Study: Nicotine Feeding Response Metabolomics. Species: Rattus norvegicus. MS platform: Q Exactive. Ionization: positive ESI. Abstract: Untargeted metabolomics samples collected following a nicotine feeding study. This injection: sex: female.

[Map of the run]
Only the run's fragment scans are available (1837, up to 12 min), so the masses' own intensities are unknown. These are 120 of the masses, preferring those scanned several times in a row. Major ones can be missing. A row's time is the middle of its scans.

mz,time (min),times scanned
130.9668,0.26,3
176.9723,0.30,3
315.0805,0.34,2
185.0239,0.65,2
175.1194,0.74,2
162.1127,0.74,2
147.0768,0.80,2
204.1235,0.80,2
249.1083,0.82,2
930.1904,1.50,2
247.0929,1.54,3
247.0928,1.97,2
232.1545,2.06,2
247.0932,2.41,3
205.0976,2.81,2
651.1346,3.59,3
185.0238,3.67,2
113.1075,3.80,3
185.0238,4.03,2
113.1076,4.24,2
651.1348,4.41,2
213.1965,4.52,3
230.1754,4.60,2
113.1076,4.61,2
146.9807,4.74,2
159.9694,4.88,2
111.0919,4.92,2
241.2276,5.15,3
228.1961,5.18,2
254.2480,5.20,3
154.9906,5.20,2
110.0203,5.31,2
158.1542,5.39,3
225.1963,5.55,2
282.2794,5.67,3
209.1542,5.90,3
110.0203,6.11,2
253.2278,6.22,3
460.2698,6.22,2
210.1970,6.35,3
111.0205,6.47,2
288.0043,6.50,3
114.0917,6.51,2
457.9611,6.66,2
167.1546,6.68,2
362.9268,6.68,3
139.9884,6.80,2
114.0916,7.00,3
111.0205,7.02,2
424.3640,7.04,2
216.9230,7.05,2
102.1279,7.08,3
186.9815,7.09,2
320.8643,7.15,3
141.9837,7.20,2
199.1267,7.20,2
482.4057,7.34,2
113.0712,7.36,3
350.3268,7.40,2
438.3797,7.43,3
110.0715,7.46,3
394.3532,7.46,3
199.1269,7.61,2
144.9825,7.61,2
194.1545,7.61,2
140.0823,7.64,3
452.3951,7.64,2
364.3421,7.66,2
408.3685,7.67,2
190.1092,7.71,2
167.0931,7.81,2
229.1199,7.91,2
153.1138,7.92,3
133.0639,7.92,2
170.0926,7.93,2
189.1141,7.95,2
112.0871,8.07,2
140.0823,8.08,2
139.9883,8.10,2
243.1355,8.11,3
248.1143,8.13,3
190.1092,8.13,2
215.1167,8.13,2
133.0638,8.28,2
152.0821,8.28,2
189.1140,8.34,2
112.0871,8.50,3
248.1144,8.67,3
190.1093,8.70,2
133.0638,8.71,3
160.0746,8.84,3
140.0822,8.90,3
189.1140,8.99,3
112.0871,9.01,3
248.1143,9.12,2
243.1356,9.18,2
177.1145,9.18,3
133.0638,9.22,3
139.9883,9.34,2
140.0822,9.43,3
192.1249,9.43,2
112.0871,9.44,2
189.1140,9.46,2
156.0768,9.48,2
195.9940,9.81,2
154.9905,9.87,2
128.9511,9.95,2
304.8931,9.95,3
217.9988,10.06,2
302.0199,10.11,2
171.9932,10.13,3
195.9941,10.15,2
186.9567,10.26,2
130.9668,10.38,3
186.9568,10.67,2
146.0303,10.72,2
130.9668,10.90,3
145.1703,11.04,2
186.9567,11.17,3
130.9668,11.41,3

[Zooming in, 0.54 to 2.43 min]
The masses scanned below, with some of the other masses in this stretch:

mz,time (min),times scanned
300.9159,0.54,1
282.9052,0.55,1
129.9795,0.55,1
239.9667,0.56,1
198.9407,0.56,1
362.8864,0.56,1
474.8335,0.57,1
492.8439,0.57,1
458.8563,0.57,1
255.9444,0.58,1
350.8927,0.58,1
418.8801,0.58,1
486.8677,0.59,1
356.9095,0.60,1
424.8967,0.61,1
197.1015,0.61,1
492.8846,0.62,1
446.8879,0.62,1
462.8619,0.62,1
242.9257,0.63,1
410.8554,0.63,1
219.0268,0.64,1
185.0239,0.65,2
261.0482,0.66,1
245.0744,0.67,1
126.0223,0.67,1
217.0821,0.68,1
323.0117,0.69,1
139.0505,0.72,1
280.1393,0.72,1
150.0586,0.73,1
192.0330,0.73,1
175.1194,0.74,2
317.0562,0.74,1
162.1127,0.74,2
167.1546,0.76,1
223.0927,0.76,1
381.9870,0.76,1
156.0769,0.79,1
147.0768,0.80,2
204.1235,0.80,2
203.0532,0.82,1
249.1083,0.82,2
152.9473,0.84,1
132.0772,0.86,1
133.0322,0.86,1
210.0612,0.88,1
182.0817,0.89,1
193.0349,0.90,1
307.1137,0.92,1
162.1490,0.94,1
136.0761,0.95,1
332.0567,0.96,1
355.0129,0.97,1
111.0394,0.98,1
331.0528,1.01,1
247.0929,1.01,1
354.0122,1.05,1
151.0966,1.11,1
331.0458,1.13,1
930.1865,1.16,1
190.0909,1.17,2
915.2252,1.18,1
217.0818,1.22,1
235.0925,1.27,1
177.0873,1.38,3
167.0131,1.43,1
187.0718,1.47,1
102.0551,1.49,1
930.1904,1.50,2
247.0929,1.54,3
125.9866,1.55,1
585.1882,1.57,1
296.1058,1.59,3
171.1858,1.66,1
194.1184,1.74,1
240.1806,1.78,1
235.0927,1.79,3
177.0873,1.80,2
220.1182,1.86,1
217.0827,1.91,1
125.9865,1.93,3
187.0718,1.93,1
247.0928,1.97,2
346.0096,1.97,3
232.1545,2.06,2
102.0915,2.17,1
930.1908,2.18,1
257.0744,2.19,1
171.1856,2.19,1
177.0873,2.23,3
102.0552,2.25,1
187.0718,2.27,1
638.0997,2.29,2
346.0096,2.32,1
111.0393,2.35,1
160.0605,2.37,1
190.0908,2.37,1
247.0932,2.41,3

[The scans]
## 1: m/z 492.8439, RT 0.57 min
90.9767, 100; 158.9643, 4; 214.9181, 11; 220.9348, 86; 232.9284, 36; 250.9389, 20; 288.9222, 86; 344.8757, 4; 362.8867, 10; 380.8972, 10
Likely inorganic or metal-containing ion. Confidence 0.80.

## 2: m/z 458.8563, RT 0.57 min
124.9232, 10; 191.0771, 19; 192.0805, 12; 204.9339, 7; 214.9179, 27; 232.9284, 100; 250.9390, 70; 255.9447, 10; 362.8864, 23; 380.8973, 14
Likely inorganic or metal-containing ion. Confidence 0.80.

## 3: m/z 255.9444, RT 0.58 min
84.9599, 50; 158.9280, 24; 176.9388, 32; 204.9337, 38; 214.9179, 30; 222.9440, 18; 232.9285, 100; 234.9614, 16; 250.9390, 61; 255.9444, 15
Likely inorganic or metal-containing ion. Confidence 0.80.

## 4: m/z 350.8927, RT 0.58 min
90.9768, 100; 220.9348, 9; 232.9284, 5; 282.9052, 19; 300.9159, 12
Likely inorganic or metal-containing ion. Confidence 0.80.

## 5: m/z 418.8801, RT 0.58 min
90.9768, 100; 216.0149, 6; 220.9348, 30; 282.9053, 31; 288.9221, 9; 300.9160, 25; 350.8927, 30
Likely inorganic or metal-containing ion. Confidence 0.80.

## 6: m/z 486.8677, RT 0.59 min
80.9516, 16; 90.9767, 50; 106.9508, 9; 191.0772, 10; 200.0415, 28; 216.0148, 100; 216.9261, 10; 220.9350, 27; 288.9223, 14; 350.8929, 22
Likely inorganic or metal-containing ion. Confidence 0.80.

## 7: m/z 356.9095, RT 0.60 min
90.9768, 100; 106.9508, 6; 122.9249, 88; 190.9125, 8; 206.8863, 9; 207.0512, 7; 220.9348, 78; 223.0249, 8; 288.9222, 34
Likely inorganic or metal-containing ion. Confidence 0.80.

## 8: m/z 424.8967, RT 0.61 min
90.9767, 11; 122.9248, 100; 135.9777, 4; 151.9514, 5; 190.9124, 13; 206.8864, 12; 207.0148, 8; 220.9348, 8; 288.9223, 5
Likely inorganic or metal-containing ion. Confidence 0.80.

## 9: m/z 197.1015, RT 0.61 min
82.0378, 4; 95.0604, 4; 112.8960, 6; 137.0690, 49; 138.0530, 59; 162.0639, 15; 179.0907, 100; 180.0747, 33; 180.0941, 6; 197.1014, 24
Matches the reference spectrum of Arginine. Formula C6H14N4O2, ion [M+Na]+, structure N=C(N)NCCCC(N)C(=O)O. Belongs to Carboxylic acids and derivatives.
Annotated peaks: m/z 137.0690 C5H10N2NaO+ (loss of CH4N2O); m/z 138.0530 C5H9NNaO2+ (loss of CH5N3); m/z 179.0907 C6H12N4NaO+ (loss of H2O); m/z 180.0747 C6H11N3NaO2+ (loss of NH3); m/z 197.1014 C6H14N4NaO2+ precursor

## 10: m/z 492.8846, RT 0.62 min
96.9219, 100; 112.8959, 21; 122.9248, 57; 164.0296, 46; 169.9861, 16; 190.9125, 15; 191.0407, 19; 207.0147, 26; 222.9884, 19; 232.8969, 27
Likely inorganic or metal-containing ion. Confidence 0.80.

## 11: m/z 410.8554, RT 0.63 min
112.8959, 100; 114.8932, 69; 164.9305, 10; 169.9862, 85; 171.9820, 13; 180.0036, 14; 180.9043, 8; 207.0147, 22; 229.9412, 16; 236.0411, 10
Likely inorganic or metal-containing ion. Confidence 0.80.

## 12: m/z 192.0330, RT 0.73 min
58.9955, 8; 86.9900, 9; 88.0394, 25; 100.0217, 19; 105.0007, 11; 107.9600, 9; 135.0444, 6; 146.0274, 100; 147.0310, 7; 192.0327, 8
C6H10NO4S+; most likely C6H9NO4S as [M+H]+. No structure assigned. Confidence 0.99. Likely class: Carboxylic acids and derivatives.
Possible structures for C6H9NO4S [M+H]+ (probability): 2-methyl-1,3-thiazolidine-2,4-dicarboxylic acid, CC1(C(=O)O)NC(C(=O)O)CS1: 0.49; 2-(carboxymethyl)-1,3-thiazolidine-4-carboxylic acid, O=C(O)CC1NC(C(=O)O)CS1: 0.10; 2-methyl-1,3-thiazolidine-2,5-dicarboxylic acid, CC1(C(=O)O)NCC(C(=O)O)S1: 0.05; thiomorpholine-2,5-dicarboxylic acid, O=C(O)C1CSC(C(=O)O)CN1: 0.05; other: 0.31
Annotated peaks: m/z 58.9955 C2H3S+ (loss of C4H7NO4); m/z 86.9900 C3H3OS+ (loss of C3H7NO3); m/z 88.0394 C3H6NO2+ (loss of C3H4O2S); m/z 100.0217 C4H6NS+ (loss of C2H4O4); m/z 105.0007 C3H5O2S+ (loss of C3H5NO2); m/z 146.0274 C5H8NO2S+ (loss of CH2O2); m/z 192.0327 C6H10NO4S+ precursor

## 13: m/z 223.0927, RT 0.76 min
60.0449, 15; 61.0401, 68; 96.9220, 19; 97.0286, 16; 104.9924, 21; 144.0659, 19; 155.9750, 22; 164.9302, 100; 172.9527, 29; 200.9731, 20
C7H15N2O6+; most likely C7H14N2O6 as [M+H]+. No structure assigned. Some main peaks are unassigned, so the spectrum may be mixed.

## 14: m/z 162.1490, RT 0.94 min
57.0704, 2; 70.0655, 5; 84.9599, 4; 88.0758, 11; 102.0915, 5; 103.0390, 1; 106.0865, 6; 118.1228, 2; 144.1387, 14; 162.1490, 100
C8H20NO2+; most likely C8H19NO2 as [M+H]+. No structure assigned. Confidence 0.84.
Possible structures for C8H19NO2 [M+H]+ (probability): 2-[butyl(2-hydroxyethyl)amino]ethanol, CCCCN(CCO)CCO: 0.43; other: 0.57
Annotated peaks: m/z 57.0704 C4H9+ (loss of C4H11NO2); m/z 70.0655 C4H8N+; m/z 88.0758 C4H10NO+ (loss of C4H10O); m/z 102.0915 C5H12NO+ (loss of C3H8O); m/z 106.0865 C4H12NO2+ (loss of C4H8); m/z 118.1228 C6H16NO+ (loss of C2H4O); m/z 144.1387 C8H18NO+ (loss of H2O); m/z 162.1490 C8H20NO2+ precursor

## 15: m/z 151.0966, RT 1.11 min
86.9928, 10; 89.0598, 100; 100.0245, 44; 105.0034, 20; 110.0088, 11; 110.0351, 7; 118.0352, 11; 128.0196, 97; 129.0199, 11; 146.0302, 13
[M+H]+ of C6H14O4, probably Triethylene glycol, OCCOCCOCCO.

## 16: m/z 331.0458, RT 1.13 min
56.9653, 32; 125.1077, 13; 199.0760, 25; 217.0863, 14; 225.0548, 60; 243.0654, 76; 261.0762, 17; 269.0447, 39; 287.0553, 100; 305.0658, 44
Neutral losses: CO2 to 287.0553. Tentative formulas, best first: C16H11O8+, score 0.53. If C16H11O8+: peaks explained: 287.0553 C15H11O6+, 269.0447 C15H9O5+, 243.0654 C14H11O4+, 225.0548 C14H9O3+, 199.0760 C13H11O2+.

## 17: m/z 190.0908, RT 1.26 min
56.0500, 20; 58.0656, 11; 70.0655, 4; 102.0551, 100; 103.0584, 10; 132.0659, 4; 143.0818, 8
[M+H]+ of C7H12N2O4; best candidate, uncertain: 2-[3-(carboxymethyl)imidazolidin-1-yl]acetic acid, O=C(O)CN1CCN(CC(=O)O)C1. Confidence 0.58. Likely class: Carboxylic acids and derivatives. What was isolated is the M+1 isotope of that ion.

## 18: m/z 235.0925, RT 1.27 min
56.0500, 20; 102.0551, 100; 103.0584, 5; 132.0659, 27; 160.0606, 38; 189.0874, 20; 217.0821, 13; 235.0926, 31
[M+H]+ of C8H14N2O6, probably Ethylenediaminetriacetic acid, O=C(O)CNCCN(CC(=O)O)CC(=O)O. Confidence 0.71. Likely class: Carboxylic acids and derivatives.
Possible structures for C8H14N2O6 [M+H]+ (probability): Ethylenediaminetriacetic acid, O=C(O)CNCCN(CC(=O)O)CC(=O)O: 0.71; other: 0.29
Annotated peaks: m/z 56.0500 C3H6N+ (loss of C5H9NO6); m/z 102.0551 C4H8NO2+ from *CCNCC(=O)O; m/z 132.0659 C5H10NO3+ (loss of C3H5NO3); m/z 160.0606 C6H10NO4+ from *CCN(CC(=O)O)CC(=O)O; m/z 189.0874 C7H13N2O4+ (loss of CH2O2); m/z 217.0821 C8H13N2O5+ (loss of H2O); m/z 235.0926 C8H15N2O6+ precursor

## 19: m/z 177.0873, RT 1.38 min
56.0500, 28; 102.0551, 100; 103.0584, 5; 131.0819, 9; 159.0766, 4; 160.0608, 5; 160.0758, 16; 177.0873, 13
[M+H]+ of C6H12N2O4, probably Ethylenediaminediacetic acid, O=C(O)CNCCNCC(=O)O. Confidence 0.72. Likely class: Carboxylic acids and derivatives.
Possible structures for C6H12N2O4 [M+H]+ (probability): Ethylenediaminediacetic acid, O=C(O)CNCCNCC(=O)O: 0.72; 2-[2-aminoethyl(carboxymethyl)amino]acetic acid, NCCN(CC(=O)O)CC(=O)O: 0.11; other: 0.17
Annotated peaks: m/z 56.0500 C3H6N+ (loss of C3H7NO4); m/z 102.0551 C4H8NO2+ from *CCNCC(=O)O; m/z 131.0819 C5H11N2O2+ (loss of CH2O2); m/z 159.0766 C6H11N2O3+ (loss of H2O); m/z 160.0608 C6H10NO4+ (loss of NH3); m/z 177.0873 C6H13N2O4+ precursor

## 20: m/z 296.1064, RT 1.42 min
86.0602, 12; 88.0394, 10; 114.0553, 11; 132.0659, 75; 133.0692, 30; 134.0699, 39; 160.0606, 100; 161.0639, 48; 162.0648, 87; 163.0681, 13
Low-mass fragments fit 132.0659 C5H10NO3+, 114.0553 C5H8NO2+, 88.0394 C3H6NO2+, 86.0602 C4H8NO+.

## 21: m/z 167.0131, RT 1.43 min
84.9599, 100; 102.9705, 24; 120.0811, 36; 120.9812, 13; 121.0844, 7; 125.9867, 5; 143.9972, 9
Likely calcium adduct ion: CaC5H7N2O2+. Confidence 0.86.

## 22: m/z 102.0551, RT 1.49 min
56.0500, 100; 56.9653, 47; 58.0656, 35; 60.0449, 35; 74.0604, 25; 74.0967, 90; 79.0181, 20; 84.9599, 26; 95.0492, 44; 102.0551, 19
C4H8NO2+; most likely C4H7NO2 as [M+H]+. No structure assigned.

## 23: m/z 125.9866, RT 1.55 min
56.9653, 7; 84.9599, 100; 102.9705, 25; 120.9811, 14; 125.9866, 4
Likely calcium adduct ion: CaC3H4NO2+. Confidence 0.65.

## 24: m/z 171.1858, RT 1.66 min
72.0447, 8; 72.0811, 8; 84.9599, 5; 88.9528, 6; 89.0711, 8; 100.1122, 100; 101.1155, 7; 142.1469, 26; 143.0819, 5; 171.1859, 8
C10H23N2+; most likely C10H22N2 as [M+H]+. No structure assigned. Confidence 0.87.
Possible structures for C10H22N2 [M+H]+ (probability): N,N,N',N'-tetraethylethene-1,2-diamine, CCN(C=CN(CC)CC)CC: 0.15; other: 0.85
Annotated peaks: m/z 72.0811 C4H10N+ (loss of C6H13N); m/z 100.1122 C6H14N+ (loss of C4H9N); m/z 171.1859 C10H23N2+ precursor

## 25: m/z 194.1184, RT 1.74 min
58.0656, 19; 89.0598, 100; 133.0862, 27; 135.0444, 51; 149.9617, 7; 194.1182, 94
Best ion formula, uncertain: C11H16NO2+. Confidence 0.66.
Possible structures for C11H16NO2 [M]+ (probability): (3-carboxyphenyl)methyl-trimethylazanium, C[N+](C)(C)Cc1cccc(C(=O)O)c1: 0.46; (4-carboxyphenyl)methyl-trimethylazanium, C[N+](C)(C)Cc1ccc(C(=O)O)cc1: 0.05; other: 0.49
Annotated peaks: m/z 58.0656 C3H8N+ (loss of C8H8O2); m/z 135.0444 C8H7O2+ (loss of C3H9N); m/z 194.1182 C11H16NO2+ precursor

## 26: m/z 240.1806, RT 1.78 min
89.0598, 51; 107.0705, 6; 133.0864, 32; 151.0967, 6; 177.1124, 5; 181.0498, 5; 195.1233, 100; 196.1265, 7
[M+NH4]+ of C10H22O5, probably 3,6,9,12-Tetraoxatetradecan-1-ol, CCOCCOCCOCCOCCO. Confidence 0.73. Likely class: Organooxygen compounds.
Possible structures for C10H22O5 [M+NH4]+ (probability): 3,6,9,12-Tetraoxatetradecan-1-ol, CCOCCOCCOCCOCCO: 0.73; other: 0.27
Annotated peaks: m/z 89.0598 C4H9O2+; m/z 107.0705 C4H11O3+ from *OCCOCCO; m/z 151.0967 C6H15O4+ from *OCCOCCOCCO; m/z 177.1124 C8H17O4+; m/z 195.1233 C8H19O5+ (loss of C2H7N)

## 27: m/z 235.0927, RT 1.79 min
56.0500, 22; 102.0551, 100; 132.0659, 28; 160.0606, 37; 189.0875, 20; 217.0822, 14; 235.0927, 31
[M+H]+ of C8H14N2O6, probably Ethylenediaminetriacetic acid, O=C(O)CNCCN(CC(=O)O)CC(=O)O. Confidence 0.71. Likely class: Carboxylic acids and derivatives.
Possible structures for C8H14N2O6 [M+H]+ (probability): Ethylenediaminetriacetic acid, O=C(O)CNCCN(CC(=O)O)CC(=O)O: 0.71; other: 0.29
Annotated peaks: m/z 56.0500 C3H6N+ (loss of C5H9NO6); m/z 102.0551 C4H8NO2+ from *CCNCC(=O)O; m/z 132.0659 C5H10NO3+ (loss of C3H5NO3); m/z 160.0606 C6H10NO4+ from *CCN(CC(=O)O)CC(=O)O; m/z 189.0875 C7H13N2O4+ (loss of CH2O2); m/z 217.0822 C8H13N2O5+ (loss of H2O); m/z 235.0927 C8H15N2O6+ precursor

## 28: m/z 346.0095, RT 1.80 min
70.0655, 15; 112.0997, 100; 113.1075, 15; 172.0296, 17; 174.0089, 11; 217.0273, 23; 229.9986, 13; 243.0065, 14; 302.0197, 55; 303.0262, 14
Neutral losses: CO2 to 302.0197. Low-mass fragments fit 113.1075 C6H13N2+, 70.0655 C4H8N+. Often a marker: 70.0655 (proline immonium); isomers are possible.

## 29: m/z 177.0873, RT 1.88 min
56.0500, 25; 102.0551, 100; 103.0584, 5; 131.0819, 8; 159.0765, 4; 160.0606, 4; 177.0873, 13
[M+H]+ of C6H12N2O4, probably Ethylenediaminediacetic acid, O=C(O)CNCCNCC(=O)O. Confidence 0.72. Likely class: Carboxylic acids and derivatives.
Possible structures for C6H12N2O4 [M+H]+ (probability): Ethylenediaminediacetic acid, O=C(O)CNCCNCC(=O)O: 0.72; 2-[2-aminoethyl(carboxymethyl)amino]acetic acid, NCCN(CC(=O)O)CC(=O)O: 0.11; other: 0.17
Annotated peaks: m/z 56.0500 C3H6N+ (loss of C3H7NO4); m/z 102.0551 C4H8NO2+ from *CCNCC(=O)O; m/z 131.0819 C5H11N2O2+ (loss of CH2O2); m/z 159.0765 C6H11N2O3+ (loss of H2O); m/z 160.0606 C6H10NO4+ (loss of NH3); m/z 177.0873 C6H13N2O4+ precursor

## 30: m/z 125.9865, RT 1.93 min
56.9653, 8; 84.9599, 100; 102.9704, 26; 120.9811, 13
Likely calcium adduct ion: CaC3H4NO2+. Confidence 0.65.

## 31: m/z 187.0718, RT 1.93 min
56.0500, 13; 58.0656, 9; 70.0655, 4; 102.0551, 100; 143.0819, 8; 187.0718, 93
Best ion formula, uncertain: C7H11N2O4+. Confidence 0.60.
Possible structures for C7H11N2O4 [M]+ (probability): O=C(O)C[N+]1(CC(=O)O)C=NCC1: 0.11; other: 0.89
Annotated peaks: m/z 56.0500 C3H6N+ (loss of C4H5NO4); m/z 58.0656 C3H8N+ (loss of C4H3NO4); m/z 70.0655 C4H8N+ (loss of C3H3NO4); m/z 102.0551 C4H8NO2+ (loss of C3H3NO2); m/z 143.0819 C6H11N2O2+ (loss of CO2); m/z 187.0718 C7H11N2O4+ precursor

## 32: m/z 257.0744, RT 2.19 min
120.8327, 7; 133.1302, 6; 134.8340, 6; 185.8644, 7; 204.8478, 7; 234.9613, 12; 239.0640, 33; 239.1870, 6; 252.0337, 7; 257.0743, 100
Composition C8H14N2NaO6+; not identified further. Another ion of the same compound would help confirm this.

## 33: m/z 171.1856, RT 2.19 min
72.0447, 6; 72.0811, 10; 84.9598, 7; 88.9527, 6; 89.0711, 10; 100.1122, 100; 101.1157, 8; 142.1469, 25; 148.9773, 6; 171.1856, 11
C10H23N2+; most likely C10H22N2 as [M+H]+. No structure assigned. Confidence 0.86.
Possible structures for C10H22N2 [M+H]+ (probability): N,N,N',N'-tetraethylethene-1,2-diamine, CCN(C=CN(CC)CC)CC: 0.15; other: 0.85
Annotated peaks: m/z 72.0811 C4H10N+ (loss of C6H13N); m/z 100.1122 C6H14N+ (loss of C4H9N); m/z 171.1856 C10H23N2+ precursor

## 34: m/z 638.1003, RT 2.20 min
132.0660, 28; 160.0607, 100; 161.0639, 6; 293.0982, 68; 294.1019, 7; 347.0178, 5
Low-mass fragments fit 160.0607 C6H10NO4+, 132.0660 C5H10NO3+.

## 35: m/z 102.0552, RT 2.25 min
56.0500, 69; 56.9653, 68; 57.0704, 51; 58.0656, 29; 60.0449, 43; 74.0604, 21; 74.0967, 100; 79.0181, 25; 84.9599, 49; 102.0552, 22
Composition C4H8NO2+; not identified further. Possibly formed in the source.

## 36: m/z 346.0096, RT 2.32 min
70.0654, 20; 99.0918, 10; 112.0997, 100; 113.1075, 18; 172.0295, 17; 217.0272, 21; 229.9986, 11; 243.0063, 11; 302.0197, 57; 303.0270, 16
Neutral losses: CO2 to 302.0197. Low-mass fragments fit 113.1075 C6H13N2+, 99.0918 C5H11N2+, 70.0654 C4H8N+. Often a marker: 70.0654 (proline immonium); isomers are possible.

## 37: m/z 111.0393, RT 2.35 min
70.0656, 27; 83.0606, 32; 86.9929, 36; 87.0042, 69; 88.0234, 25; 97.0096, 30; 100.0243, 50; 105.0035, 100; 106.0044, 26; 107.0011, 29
Unknown.

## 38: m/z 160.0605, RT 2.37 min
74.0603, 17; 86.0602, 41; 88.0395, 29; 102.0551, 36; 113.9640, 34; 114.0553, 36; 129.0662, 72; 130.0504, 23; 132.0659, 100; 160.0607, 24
Composition C6H10NO4+; not identified further. Confidence 0.98.
Possible structures (probability): N-(2-hydroxyethyl)iminodiacetic acid, O=C(O)CN(CCO)CC(=O)O as [M+H-H2O]+: 0.26; 2-(2-oxomorpholin-4-yl)acetic acid, O=C(O)CN1CCOC(=O)C1 as [M+H]+: 0.05; other: 0.69
Annotated peaks: m/z 74.0603 C3H8NO+ (loss of C3H2O3); m/z 86.0602 C4H8NO+ (loss of C2H2O3); m/z 88.0395 C3H6NO2+ (loss of C3H4O2); m/z 102.0551 C4H8NO2+ (loss of C2H2O2); m/z 114.0553 C5H8NO2+ (loss of CH2O2); m/z 130.0504 C5H8NO3+ (loss of CH2O); m/z 132.0659 C5H10NO3+ (loss of CO); m/z 160.0607 C6H10NO4+ precursor

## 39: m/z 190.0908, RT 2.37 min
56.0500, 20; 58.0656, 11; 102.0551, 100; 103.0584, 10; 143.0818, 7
[M+H]+ of C7H12N2O4; best candidate, uncertain: 2-[3-(carboxymethyl)imidazolidin-1-yl]acetic acid, O=C(O)CN1CCN(CC(=O)O)C1. Confidence 0.58. Likely class: Carboxylic acids and derivatives. What was isolated is the M+1 isotope of that ion.

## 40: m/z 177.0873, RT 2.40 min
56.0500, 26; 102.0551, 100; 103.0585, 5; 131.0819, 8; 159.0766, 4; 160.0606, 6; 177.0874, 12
[M+H]+ of C6H12N2O4, probably Ethylenediaminediacetic acid, O=C(O)CNCCNCC(=O)O. Confidence 0.72. Likely class: Carboxylic acids and derivatives.
Possible structures for C6H12N2O4 [M+H]+ (probability): Ethylenediaminediacetic acid, O=C(O)CNCCNCC(=O)O: 0.72; 2-[2-aminoethyl(carboxymethyl)amino]acetic acid, NCCN(CC(=O)O)CC(=O)O: 0.11; other: 0.17
Annotated peaks: m/z 56.0500 C3H6N+ (loss of C3H7NO4); m/z 102.0551 C4H8NO2+ from *CCNCC(=O)O; m/z 131.0819 C5H11N2O2+ (loss of CH2O2); m/z 159.0766 C6H11N2O3+ (loss of H2O); m/z 160.0606 C6H10NO4+ (loss of NH3); m/z 177.0874 C6H13N2O4+ precursor

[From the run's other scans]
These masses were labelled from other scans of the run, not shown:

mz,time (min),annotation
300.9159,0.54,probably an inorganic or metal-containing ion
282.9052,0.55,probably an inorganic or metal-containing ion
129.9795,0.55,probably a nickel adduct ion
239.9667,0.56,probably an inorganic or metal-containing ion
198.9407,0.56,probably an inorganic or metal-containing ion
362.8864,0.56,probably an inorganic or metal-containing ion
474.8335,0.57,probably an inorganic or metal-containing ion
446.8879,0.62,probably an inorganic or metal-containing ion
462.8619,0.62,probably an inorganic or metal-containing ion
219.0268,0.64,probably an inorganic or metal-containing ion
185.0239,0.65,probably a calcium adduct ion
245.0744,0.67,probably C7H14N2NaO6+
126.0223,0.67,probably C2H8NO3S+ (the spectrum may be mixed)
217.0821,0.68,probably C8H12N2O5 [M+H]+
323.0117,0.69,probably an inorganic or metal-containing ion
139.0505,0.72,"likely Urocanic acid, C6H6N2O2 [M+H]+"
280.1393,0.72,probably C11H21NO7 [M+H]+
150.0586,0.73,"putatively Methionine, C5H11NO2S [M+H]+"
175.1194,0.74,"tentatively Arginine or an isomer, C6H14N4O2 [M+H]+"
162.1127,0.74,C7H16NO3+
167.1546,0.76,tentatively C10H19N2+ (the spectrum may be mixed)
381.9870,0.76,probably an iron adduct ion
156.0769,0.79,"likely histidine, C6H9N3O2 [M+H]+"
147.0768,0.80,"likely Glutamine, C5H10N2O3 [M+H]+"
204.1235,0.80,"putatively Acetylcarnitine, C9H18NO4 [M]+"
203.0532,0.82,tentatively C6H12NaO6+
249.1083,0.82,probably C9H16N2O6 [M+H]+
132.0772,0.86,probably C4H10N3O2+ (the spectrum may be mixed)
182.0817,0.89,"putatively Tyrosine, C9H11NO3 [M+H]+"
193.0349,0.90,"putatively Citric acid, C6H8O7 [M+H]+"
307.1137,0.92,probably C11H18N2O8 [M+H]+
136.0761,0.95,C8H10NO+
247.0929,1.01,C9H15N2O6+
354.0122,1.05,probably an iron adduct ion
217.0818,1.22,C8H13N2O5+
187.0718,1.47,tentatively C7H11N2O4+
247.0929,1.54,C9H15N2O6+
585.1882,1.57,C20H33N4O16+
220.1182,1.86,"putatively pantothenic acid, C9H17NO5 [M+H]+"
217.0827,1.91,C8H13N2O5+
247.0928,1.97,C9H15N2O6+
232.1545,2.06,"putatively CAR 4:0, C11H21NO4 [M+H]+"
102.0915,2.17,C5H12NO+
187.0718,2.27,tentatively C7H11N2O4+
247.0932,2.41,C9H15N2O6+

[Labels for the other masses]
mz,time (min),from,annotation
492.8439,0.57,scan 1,probably an inorganic or metal-containing ion
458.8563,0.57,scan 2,probably an inorganic or metal-containing ion
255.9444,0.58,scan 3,probably an inorganic or metal-containing ion
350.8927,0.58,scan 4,probably an inorganic or metal-containing ion
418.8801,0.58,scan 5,probably an inorganic or metal-containing ion
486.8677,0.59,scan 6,probably an inorganic or metal-containing ion
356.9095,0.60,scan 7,probably an inorganic or metal-containing ion
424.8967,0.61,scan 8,probably an inorganic or metal-containing ion
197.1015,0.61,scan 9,"putatively Arginine, C6H14N4O2 [M+Na]+"
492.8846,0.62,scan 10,probably an inorganic or metal-containing ion
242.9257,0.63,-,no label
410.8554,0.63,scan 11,probably an inorganic or metal-containing ion
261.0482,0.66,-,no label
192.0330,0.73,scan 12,probably C6H9NO4S [M+H]+
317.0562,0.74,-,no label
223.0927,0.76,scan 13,probably C7H14N2O6 [M+H]+ (the spectrum may be mixed)
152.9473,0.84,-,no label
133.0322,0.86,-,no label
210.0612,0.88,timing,probably [M+NH4]+ of the molecule that gives 193.0349 (putatively Citric acid)
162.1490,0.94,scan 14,probably C8H19NO2 [M+H]+
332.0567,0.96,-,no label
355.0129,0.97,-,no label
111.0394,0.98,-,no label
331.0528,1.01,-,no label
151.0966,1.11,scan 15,"likely Triethylene glycol, C6H14O4 [M+H]+, usually a lab contaminant"
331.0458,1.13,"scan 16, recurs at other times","no label (perhaps background, or a peak's tail)"
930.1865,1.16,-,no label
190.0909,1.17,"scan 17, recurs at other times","perhaps an isotope peak of C7H13N2O4+ (perhaps background, or a peak's tail)"
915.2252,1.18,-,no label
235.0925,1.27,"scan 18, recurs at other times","likely Ethylenediaminetriacetic acid, C8H14N2O6 [M+H]+ (perhaps background, or a peak's tail)"
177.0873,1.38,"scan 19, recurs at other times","likely Ethylenediaminediacetic acid, C6H12N2O4 [M+H]+ (perhaps background, or a peak's tail)"
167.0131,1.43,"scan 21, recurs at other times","probably a calcium adduct ion (perhaps background, or a peak's tail)"
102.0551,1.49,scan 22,probably C4H7NO2 [M+H]+
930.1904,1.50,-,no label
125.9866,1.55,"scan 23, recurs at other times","probably a calcium adduct ion (perhaps background, or a peak's tail)"
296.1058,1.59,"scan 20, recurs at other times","no label (perhaps background, or a peak's tail)"
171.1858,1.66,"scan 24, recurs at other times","probably C10H22N2 [M+H]+ (perhaps background, or a peak's tail)"
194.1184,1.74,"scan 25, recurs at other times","tentatively C11H16NO2+ (perhaps background, or a peak's tail)"
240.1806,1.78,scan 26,"likely 3,6,9,12-Tetraoxatetradecan-1-ol, C10H22O5 [M+NH4]+, usually a lab contaminant"
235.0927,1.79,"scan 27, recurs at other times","likely Ethylenediaminetriacetic acid, C8H14N2O6 [M+H]+ (perhaps background, or a peak's tail)"
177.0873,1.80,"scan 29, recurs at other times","likely Ethylenediaminediacetic acid, C6H12N2O4 [M+H]+ (perhaps background, or a peak's tail)"
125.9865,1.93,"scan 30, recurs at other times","probably a calcium adduct ion (perhaps background, or a peak's tail)"
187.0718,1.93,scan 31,tentatively C7H11N2O4+
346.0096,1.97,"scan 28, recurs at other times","no label (perhaps background, or a peak's tail)"
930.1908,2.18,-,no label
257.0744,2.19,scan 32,probably C8H14N2NaO6+
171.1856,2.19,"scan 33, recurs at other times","probably C10H22N2 [M+H]+ (perhaps background, or a peak's tail)"
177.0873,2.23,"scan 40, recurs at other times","likely Ethylenediaminediacetic acid, C6H12N2O4 [M+H]+ (perhaps background, or a peak's tail)"
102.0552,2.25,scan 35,probably C4H8NO2+
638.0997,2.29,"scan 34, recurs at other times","no label (perhaps background, or a peak's tail)"
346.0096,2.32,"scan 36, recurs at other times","no label (perhaps background, or a peak's tail)"
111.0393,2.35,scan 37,no label
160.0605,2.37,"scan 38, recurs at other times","C6H10NO4+ (perhaps background, or a peak's tail)"
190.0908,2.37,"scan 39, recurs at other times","perhaps an isotope peak of C7H13N2O4+ (perhaps background, or a peak's tail)"

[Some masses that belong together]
- At 0.90 min, 2 masses probably come from one molecule, putatively Citric acid (C6H8O7): 193.0349 [M+H]+ and 210.0612 [M+NH4]+.